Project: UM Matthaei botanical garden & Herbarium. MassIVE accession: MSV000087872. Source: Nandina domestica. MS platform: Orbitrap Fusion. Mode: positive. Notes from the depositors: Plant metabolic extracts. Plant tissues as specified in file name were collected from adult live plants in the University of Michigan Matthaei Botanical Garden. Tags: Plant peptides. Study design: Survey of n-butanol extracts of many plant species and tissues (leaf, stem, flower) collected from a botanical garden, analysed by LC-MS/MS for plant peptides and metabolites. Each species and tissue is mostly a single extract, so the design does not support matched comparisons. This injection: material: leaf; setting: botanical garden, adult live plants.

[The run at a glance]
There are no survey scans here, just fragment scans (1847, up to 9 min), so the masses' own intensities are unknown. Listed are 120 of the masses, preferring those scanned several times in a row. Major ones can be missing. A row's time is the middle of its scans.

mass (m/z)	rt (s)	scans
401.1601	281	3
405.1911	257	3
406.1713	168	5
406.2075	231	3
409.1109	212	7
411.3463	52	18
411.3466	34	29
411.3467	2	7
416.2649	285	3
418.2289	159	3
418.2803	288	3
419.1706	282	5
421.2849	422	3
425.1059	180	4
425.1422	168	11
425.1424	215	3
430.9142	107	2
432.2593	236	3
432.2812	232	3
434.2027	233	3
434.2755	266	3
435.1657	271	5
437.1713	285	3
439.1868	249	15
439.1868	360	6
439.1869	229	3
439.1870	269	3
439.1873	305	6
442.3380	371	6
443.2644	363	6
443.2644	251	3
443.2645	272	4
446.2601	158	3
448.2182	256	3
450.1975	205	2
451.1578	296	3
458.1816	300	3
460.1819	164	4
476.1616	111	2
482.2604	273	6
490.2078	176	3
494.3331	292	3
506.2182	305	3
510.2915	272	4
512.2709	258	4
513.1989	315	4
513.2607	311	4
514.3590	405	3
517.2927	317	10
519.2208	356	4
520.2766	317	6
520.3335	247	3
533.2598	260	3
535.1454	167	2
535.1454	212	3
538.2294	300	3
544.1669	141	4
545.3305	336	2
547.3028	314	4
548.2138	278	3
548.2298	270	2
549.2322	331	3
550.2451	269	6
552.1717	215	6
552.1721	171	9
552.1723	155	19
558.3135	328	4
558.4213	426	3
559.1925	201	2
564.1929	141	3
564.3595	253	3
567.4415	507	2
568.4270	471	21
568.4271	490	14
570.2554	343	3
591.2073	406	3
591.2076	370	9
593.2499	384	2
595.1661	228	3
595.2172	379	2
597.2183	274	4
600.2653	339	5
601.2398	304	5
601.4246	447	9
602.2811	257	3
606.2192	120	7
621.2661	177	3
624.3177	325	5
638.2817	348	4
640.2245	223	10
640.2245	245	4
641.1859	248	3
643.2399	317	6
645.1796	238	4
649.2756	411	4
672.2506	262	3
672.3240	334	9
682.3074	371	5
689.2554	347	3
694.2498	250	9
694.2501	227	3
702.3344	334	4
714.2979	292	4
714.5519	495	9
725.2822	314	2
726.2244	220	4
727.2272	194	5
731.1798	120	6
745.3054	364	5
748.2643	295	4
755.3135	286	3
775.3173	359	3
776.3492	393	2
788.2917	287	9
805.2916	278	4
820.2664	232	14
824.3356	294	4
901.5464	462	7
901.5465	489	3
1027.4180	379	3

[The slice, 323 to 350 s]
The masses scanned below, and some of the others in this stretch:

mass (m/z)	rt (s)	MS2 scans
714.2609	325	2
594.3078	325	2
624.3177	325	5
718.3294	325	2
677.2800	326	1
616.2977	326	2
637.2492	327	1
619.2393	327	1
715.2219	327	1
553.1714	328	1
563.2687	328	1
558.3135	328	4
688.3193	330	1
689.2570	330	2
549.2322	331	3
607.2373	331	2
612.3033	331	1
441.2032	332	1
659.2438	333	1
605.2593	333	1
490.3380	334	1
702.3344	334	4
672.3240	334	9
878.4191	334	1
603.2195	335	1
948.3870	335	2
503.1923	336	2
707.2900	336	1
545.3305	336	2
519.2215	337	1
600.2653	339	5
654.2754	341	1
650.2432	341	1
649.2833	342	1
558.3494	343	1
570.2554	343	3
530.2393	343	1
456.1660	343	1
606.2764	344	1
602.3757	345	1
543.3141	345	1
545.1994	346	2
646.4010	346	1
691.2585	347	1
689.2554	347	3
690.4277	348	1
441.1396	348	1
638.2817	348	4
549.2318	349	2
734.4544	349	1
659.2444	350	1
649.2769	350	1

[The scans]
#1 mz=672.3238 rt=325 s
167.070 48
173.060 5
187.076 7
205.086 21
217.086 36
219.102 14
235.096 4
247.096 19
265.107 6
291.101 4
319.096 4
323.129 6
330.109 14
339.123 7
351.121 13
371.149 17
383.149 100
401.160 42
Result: Ion C32H50NO14+, likely [M+NH4]+ of C32H46O14; structure open.
Annotated peaks:
  m/z 167.070 C9H11O3+
  m/z 173.060 C11H9O2+
  m/z 187.076 C12H11O2+
  m/z 205.086 C12H13O3+
  m/z 217.086 C13H13O3+
  m/z 219.102 C13H15O3+
  m/z 235.096 C13H15O4+
  m/z 247.096 C14H15O4+
  m/z 265.107 C14H17O5+
  m/z 323.129 C20H19O4+
  m/z 330.109 C18H18O6+•
  m/z 339.123 C20H19O5+
  m/z 351.121 C21H19O5+

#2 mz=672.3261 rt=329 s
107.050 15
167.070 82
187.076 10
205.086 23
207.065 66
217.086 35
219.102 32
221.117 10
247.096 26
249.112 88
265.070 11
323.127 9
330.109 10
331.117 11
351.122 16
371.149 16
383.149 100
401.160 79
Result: Ion C32H50NO14+, likely [M+NH4]+ of C32H46O14; structure open. Class: Lignan glycosides.
Annotated peaks:
  m/z 107.050 C7H7O+
  m/z 167.070 C9H11O3+
  m/z 187.076 C12H11O2+
  m/z 205.086 C12H13O3+
  m/z 207.065 C11H11O4+
  m/z 217.086 C13H13O3+
  m/z 219.102 C13H15O3+
  m/z 221.117 C13H17O3+
  m/z 247.096 C14H15O4+
  m/z 249.112 C14H17O4+
  m/z 265.070 C13H13O6+
  m/z 323.127 C20H19O4+
  m/z 330.109 C18H18O6+•
  m/z 331.117 C18H19O6+
  m/z 351.122 C21H19O5+

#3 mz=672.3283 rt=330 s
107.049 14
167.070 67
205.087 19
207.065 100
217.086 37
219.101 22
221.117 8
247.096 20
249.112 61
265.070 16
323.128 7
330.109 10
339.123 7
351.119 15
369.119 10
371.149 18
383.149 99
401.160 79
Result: Ion C32H50NO14+, likely [M+NH4]+ of C32H46O14; structure open.
Annotated peaks:
  m/z 107.049 C7H7O+
  m/z 167.070 C9H11O3+
  m/z 205.087 C12H13O3+
  m/z 207.065 C11H11O4+
  m/z 217.086 C13H13O3+
  m/z 219.101 C13H15O3+
  m/z 221.117 C13H17O3+
  m/z 247.096 C14H15O4+
  m/z 249.112 C14H17O4+
  m/z 265.070 C13H13O6+
  m/z 323.128 C20H19O4+
  m/z 330.109 C18H18O6+•
  m/z 339.123 C20H19O5+
  m/z 351.119 C28H15+
  m/z 369.119 C17H21O9+

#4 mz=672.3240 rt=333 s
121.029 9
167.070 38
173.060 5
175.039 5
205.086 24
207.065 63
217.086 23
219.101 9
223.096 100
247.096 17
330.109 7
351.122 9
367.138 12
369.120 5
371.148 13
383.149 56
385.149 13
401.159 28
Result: Ion C32H50NO14+, likely [M+NH4]+ of C32H46O14; structure open. Class: Lignan glycosides. This scan alone may not settle the call.
Annotated peaks:
  m/z 121.029 C7H5O2+
  m/z 167.070 C9H11O3+
  m/z 173.060 C11H9O2+
  m/z 175.039 C10H7O3+
  m/z 205.086 C12H13O3+
  m/z 207.065 C11H11O4+
  m/z 217.086 C13H13O3+
  m/z 219.101 C13H15O3+
  m/z 223.096 C12H15O4+
  m/z 247.096 C14H15O4+
  m/z 351.122 C21H19O5+
  m/z 367.138 C18H23O8+
  m/z 369.120 C17H21O9+
  m/z 385.149 C18H25O9+

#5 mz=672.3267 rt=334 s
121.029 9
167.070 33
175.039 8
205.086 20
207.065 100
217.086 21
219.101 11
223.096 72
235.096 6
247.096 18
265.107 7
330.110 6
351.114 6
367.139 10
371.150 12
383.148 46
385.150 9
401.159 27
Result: Ion C32H50NO14+, likely [M+NH4]+ of C32H46O14; structure open. Class: Lignan glycosides. This scan alone may not settle the call.
Annotated peaks:
  m/z 121.029 C7H5O2+
  m/z 167.070 C9H11O3+
  m/z 175.039 C10H7O3+
  m/z 205.086 C12H13O3+
  m/z 207.065 C11H11O4+
  m/z 217.086 C13H13O3+
  m/z 219.101 C13H15O3+
  m/z 223.096 C12H15O4+
  m/z 235.096 C13H15O4+
  m/z 247.096 C14H15O4+
  m/z 265.107 C14H17O5+
  m/z 351.114 C10H23O13+
  m/z 367.139 C18H23O8+
  m/z 385.150 C18H25O9+

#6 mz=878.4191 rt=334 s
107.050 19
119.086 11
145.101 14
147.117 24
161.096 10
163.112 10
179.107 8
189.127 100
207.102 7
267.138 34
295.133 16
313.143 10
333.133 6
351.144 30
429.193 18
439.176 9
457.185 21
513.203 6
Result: Small ions: 147.117 C11H15+, 145.101 C11H13+, 119.086 C9H11+, 107.050 C7H7O+. No confident formula. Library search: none.

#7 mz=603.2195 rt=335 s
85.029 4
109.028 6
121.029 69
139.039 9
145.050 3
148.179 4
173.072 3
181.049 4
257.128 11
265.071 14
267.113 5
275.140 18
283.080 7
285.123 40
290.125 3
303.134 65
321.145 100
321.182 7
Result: Candidate ion formulas, none certain: C29H35N2O12+, score 0.16. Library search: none.

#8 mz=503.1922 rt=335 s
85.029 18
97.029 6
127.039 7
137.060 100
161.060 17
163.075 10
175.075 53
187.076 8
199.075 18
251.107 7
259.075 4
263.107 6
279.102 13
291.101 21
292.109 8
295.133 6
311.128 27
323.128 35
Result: The ion is C26H31O10+.
Annotated peaks:
  m/z 85.029 C4H5O2+
  m/z 97.029 C5H5O2+
  m/z 127.039 C6H7O3+
  m/z 137.060 C8H9O2+
  m/z 161.060 C10H9O2+
  m/z 163.075 C10H11O2+
  m/z 175.075 C11H11O2+
  m/z 187.076 C12H11O2+
  m/z 199.075 C13H11O2+
  m/z 251.107 C17H15O2+
  m/z 259.075 C18H11O2+
  m/z 263.107 C18H15O2+
  m/z 279.102 C18H15O3+
  m/z 291.101 C19H15O3+
  m/z 295.133 C19H19O3+
  m/z 311.128 C19H19O4+
  m/z 323.128 C20H19O4+

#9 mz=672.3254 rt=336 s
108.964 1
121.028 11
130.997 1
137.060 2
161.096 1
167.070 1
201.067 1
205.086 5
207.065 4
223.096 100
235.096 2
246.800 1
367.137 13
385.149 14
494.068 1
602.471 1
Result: Ion C32H50NO14+, likely [M+NH4]+ of C32H46O14; structure open. This scan alone may not settle the call.
Annotated peaks:
  m/z 121.028 C7H5O2+
  m/z 205.086 C12H13O3+
  m/z 207.065 C11H11O4+
  m/z 223.096 C12H15O4+
  m/z 367.137 C18H23O8+
  m/z 385.149 C18H25O9+

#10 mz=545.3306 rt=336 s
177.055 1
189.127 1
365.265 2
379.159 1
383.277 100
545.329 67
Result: Precursor loses C6H10O5 to 383.277. Candidate ion formulas, none certain: C26H50NaO10+, score 0.51. If right, neutral C26H50O10, [M+Na]+. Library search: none.

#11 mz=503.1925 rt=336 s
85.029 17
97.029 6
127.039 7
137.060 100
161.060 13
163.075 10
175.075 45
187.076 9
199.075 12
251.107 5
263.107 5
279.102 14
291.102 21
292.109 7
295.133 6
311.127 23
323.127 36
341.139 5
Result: The ion is C26H31O10+.
Annotated peaks:
  m/z 85.029 C4H5O2+
  m/z 97.029 C5H5O2+
  m/z 127.039 C6H7O3+
  m/z 137.060 C8H9O2+
  m/z 161.060 C10H9O2+
  m/z 163.075 C10H11O2+
  m/z 175.075 C11H11O2+
  m/z 187.076 C12H11O2+
  m/z 199.075 C13H11O2+
  m/z 251.107 C17H15O2+
  m/z 263.107 C18H15O2+
  m/z 279.102 C18H15O3+
  m/z 291.102 C19H15O3+
  m/z 295.133 C19H19O3+
  m/z 311.127 C19H19O4+
  m/z 323.127 C20H19O4+
  m/z 341.139 C20H21O5+

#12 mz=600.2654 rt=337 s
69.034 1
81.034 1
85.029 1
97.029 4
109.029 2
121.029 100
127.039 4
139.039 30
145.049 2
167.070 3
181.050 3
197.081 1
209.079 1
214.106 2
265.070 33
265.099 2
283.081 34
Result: Ion C28H42NO13+, likely [M+NH4]+ of C28H38O13; structure open.
Annotated peaks:
  m/z 97.029 C5H5O2+
  m/z 121.029 C7H5O2+
  m/z 139.039 C7H7O3+
  m/z 265.070 C13H13O6+
  m/z 283.081 C13H15O7+

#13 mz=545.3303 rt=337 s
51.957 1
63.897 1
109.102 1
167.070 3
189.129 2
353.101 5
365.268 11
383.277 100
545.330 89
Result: Precursor loses C6H10O5 to 383.277, C6H12O6 to 365.268. Candidate ion formulas, none certain: C26H50NaO10+, score 0.36; C32H49O5S+, score 0.10. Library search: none.

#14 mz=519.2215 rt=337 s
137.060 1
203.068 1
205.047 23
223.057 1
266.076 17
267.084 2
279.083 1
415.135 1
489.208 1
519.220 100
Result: Ion formula probably C25H36NaO10+. This ion alone may not settle the call.
Annotated peaks:
  m/z 203.068 C10H12NaO3+
  m/z 205.047 C9H10NaO4+
  m/z 266.076 C11H15NaO6+•
  m/z 267.084 C11H16NaO6+
  m/z 519.220 precursor

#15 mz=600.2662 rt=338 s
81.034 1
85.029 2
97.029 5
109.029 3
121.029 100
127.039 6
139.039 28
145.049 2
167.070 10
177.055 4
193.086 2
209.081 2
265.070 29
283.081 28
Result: Ion C28H42NO13+, likely [M+NH4]+ of C28H38O13; structure open.
Annotated peaks:
  m/z 97.029 C5H5O2+
  m/z 121.029 C7H5O2+
  m/z 127.039 C6H7O3+
  m/z 139.039 C7H7O3+
  m/z 167.070 C9H11O3+
  m/z 265.070 C13H13O6+
  m/z 283.081 C13H15O7+

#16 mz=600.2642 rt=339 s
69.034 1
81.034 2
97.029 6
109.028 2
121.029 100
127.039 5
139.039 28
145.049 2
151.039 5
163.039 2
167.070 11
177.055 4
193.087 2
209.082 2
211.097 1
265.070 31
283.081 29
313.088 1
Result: Ion C28H42NO13+, likely [M+NH4]+ of C28H38O13; structure open.
Annotated peaks:
  m/z 97.029 C5H5O2+
  m/z 121.029 C7H5O2+
  m/z 127.039 C6H7O3+
  m/z 139.039 C7H7O3+
  m/z 151.039 C8H7O3+
  m/z 167.070 C9H11O3+
  m/z 265.070 C13H13O6+
  m/z 283.081 C13H15O7+

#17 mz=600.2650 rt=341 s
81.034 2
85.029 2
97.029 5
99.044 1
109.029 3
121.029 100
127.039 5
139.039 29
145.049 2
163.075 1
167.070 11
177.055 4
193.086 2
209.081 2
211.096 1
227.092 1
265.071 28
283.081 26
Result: Ion C28H42NO13+, likely [M+NH4]+ of C28H38O13; structure open.
Annotated peaks:
  m/z 97.029 C5H5O2+
  m/z 121.029 C7H5O2+
  m/z 127.039 C6H7O3+
  m/z 139.039 C7H7O3+
  m/z 167.070 C9H11O3+
  m/z 177.055 C10H9O3+
  m/z 265.071 C13H13O6+
  m/z 283.081 C13H15O7+

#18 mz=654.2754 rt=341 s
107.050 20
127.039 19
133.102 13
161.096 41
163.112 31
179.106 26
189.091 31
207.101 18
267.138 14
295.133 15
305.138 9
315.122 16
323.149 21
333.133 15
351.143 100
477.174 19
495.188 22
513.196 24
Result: Ion formula probably C31H44NO14+.
Annotated peaks:
  m/z 107.050 C7H7O+
  m/z 127.039 C6H7O3+
  m/z 133.102 C10H13+
  m/z 161.096 C11H13O+
  m/z 163.112 C11H15O+
  m/z 179.106 C11H15O2+
  m/z 189.091 C12H13O2+
  m/z 207.101 C12H15O3+
  m/z 267.138 C18H19O2+
  m/z 295.133 C19H19O3+
  m/z 305.138 C17H21O5+
  m/z 315.122 C18H19O5+
  m/z 323.149 C17H23O6+
  m/z 333.133 C18H21O6+
  m/z 351.143 C18H23O7+
  m/z 477.174 C24H29O10+
  m/z 495.188 C24H31O11+
  m/z 513.196 C24H33O12+

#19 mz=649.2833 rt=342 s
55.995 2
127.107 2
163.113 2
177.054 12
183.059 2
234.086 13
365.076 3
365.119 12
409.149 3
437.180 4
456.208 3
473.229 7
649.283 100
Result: Ion C31H46NaO13+, likely [M+Na]+ of C31H46O13; structure open. This scan alone may not settle the call.
Annotated peaks:
  m/z 177.054 C10H9O3+
  m/z 234.086 C11H15NaO4+•
  m/z 649.283 precursor

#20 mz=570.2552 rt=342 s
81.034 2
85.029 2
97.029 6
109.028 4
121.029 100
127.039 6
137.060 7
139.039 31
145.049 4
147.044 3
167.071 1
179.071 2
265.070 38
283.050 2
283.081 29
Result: Ion C27H40NO12+, likely [M+NH4]+ of C27H36O12; structure open.
Annotated peaks:
  m/z 97.029 C5H5O2+
  m/z 121.029 C7H5O2+
  m/z 127.039 C6H7O3+
  m/z 137.060 C8H9O2+
  m/z 139.039 C7H7O3+
  m/z 265.070 C13H13O6+
  m/z 283.081 C13H15O7+

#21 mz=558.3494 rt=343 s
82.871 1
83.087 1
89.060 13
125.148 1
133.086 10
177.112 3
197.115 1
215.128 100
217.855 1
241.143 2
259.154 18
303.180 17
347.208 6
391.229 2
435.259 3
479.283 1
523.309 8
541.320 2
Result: Ion C25H52NO12+, likely [M+NH4]+ of C25H48O12; structure open.
Candidates for C25H48O12 [M+NH4]+, with the chance of each:
  13% O=C(O)CCCCCCCC(=O)OCCOCCOCCOCCOCCOCCOCCOCCO (in silico)
  9% O=C(CCCCCCCC(=O)OCCOCCOCCOCCO)OCCOCCOCCOCCO (in silico)
  78% something else
Annotated peaks:
  m/z 89.060 C4H9O2+
  m/z 133.086 C6H13O3+
  m/z 215.128 C11H19O4+
  m/z 259.154 C13H23O5+
  m/z 303.180 C15H27O6+

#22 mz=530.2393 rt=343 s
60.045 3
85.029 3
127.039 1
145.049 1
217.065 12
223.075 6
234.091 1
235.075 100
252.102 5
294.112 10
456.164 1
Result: Candidate ion formulas, none certain: C28H36NO9+, score 0.86. If C28H36NO9+: fragments: 294.112 C18H16NO3+, 252.102 C16H14NO2+, 235.075 C16H11O2+, 223.075 C15H11O2+, 217.065 C16H9O+. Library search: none.

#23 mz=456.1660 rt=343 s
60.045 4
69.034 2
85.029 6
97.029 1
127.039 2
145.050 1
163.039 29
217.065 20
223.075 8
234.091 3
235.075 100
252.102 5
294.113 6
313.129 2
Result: The ion is best explained as C24H26NO8+.
Annotated peaks:
  m/z 85.029 C4H5O2+
  m/z 163.039 C9H7O3+
  m/z 217.065 C16H9O+
  m/z 223.075 C15H11O2+
  m/z 235.075 C16H11O2+
  m/z 252.102 C16H14NO2+
  m/z 294.113 C18H16NO3+

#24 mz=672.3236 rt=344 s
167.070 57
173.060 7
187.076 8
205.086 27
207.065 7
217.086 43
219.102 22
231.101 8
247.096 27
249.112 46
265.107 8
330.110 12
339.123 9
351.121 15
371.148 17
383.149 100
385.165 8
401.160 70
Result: Ion C32H50NO14+, likely [M+NH4]+ of C32H46O14; structure open.
Annotated peaks:
  m/z 167.070 C9H11O3+
  m/z 173.060 C11H9O2+
  m/z 187.076 C12H11O2+
  m/z 205.086 C12H13O3+
  m/z 207.065 C11H11O4+
  m/z 217.086 C13H13O3+
  m/z 219.102 C13H15O3+
  m/z 231.101 C14H15O3+
  m/z 247.096 C14H15O4+
  m/z 249.112 C14H17O4+
  m/z 265.107 C14H17O5+
  m/z 330.110 C18H18O6+•
  m/z 339.123 C20H19O5+
  m/z 351.121 C21H19O5+

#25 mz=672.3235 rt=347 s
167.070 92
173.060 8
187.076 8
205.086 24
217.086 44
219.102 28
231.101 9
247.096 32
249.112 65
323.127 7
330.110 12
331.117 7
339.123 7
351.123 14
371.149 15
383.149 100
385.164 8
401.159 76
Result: Ion C32H50NO14+, likely [M+NH4]+ of C32H46O14; structure open.
Annotated peaks:
  m/z 167.070 C9H11O3+
  m/z 173.060 C11H9O2+
  m/z 187.076 C12H11O2+
  m/z 205.086 C12H13O3+
  m/z 217.086 C13H13O3+
  m/z 219.102 C13H15O3+
  m/z 231.101 C14H15O3+
  m/z 247.096 C14H15O4+
  m/z 249.112 C14H17O4+
  m/z 323.127 C20H19O4+
  m/z 330.110 C18H18O6+•
  m/z 331.117 C18H19O6+
  m/z 339.123 C20H19O5+
  m/z 351.123 C21H19O5+

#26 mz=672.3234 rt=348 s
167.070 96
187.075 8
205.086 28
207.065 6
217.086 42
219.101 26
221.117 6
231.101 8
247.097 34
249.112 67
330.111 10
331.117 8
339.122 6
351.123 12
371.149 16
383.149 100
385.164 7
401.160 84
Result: Ion C32H50NO14+, likely [M+NH4]+ of C32H46O14; structure open.
Annotated peaks:
  m/z 167.070 C9H11O3+
  m/z 187.075 C12H11O2+
  m/z 205.086 C12H13O3+
  m/z 207.065 C11H11O4+
  m/z 217.086 C13H13O3+
  m/z 219.101 C13H15O3+
  m/z 221.117 C13H17O3+
  m/z 231.101 C14H15O3+
  m/z 247.097 C14H15O4+
  m/z 249.112 C14H17O4+
  m/z 330.111 C21H16NO3+
  m/z 331.117 C18H19O6+
  m/z 339.122 C20H19O5+
  m/z 351.123 C21H19O5+

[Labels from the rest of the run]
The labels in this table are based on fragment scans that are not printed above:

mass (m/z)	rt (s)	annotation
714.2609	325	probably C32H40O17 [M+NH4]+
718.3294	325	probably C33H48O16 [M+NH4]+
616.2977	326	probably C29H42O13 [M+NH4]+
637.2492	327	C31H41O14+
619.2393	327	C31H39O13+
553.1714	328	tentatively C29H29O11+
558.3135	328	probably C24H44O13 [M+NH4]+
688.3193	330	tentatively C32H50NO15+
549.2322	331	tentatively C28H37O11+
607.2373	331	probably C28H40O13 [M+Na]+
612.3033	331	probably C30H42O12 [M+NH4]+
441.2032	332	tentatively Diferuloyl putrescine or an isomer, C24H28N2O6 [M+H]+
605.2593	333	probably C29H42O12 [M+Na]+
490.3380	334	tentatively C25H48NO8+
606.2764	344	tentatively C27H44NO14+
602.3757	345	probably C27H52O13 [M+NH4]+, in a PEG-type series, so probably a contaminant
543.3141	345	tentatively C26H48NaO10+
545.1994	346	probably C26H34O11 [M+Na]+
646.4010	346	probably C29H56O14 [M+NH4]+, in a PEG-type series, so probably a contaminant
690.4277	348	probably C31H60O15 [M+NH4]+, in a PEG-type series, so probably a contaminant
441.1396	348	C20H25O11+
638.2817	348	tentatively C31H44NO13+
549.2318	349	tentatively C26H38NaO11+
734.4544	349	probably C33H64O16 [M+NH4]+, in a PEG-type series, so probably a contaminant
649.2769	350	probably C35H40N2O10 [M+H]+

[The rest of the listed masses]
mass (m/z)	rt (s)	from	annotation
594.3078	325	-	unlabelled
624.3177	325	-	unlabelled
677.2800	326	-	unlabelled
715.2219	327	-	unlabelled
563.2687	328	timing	probably [M+Na]+ of the molecule that gives 558.3135 (C24H44O13)
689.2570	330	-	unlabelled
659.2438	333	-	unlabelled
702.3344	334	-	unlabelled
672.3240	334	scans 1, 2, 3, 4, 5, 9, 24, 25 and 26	probably C32H46O14 [M+NH4]+
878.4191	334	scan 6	unlabelled
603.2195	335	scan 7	unlabelled
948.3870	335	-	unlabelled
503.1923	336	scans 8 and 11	C26H31O10+
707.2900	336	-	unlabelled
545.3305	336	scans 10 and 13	unlabelled
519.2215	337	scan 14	tentatively C25H36NaO10+
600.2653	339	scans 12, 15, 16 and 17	probably C28H38O13 [M+NH4]+
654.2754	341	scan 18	tentatively C31H44NO14+
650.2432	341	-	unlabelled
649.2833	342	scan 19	probably C31H46O13 [M+Na]+
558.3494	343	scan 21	probably C25H48O12 [M+NH4]+, in a PEG-type series, so probably a contaminant
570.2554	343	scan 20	probably C27H36O12 [M+NH4]+
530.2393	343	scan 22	unlabelled
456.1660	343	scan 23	C24H26NO8+
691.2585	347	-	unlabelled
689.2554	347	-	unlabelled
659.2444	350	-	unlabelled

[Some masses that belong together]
- At 328 s, 2 masses probably come from one molecule, C24H44O13: 558.3135 [M+NH4]+ and 563.2687 [M+Na]+.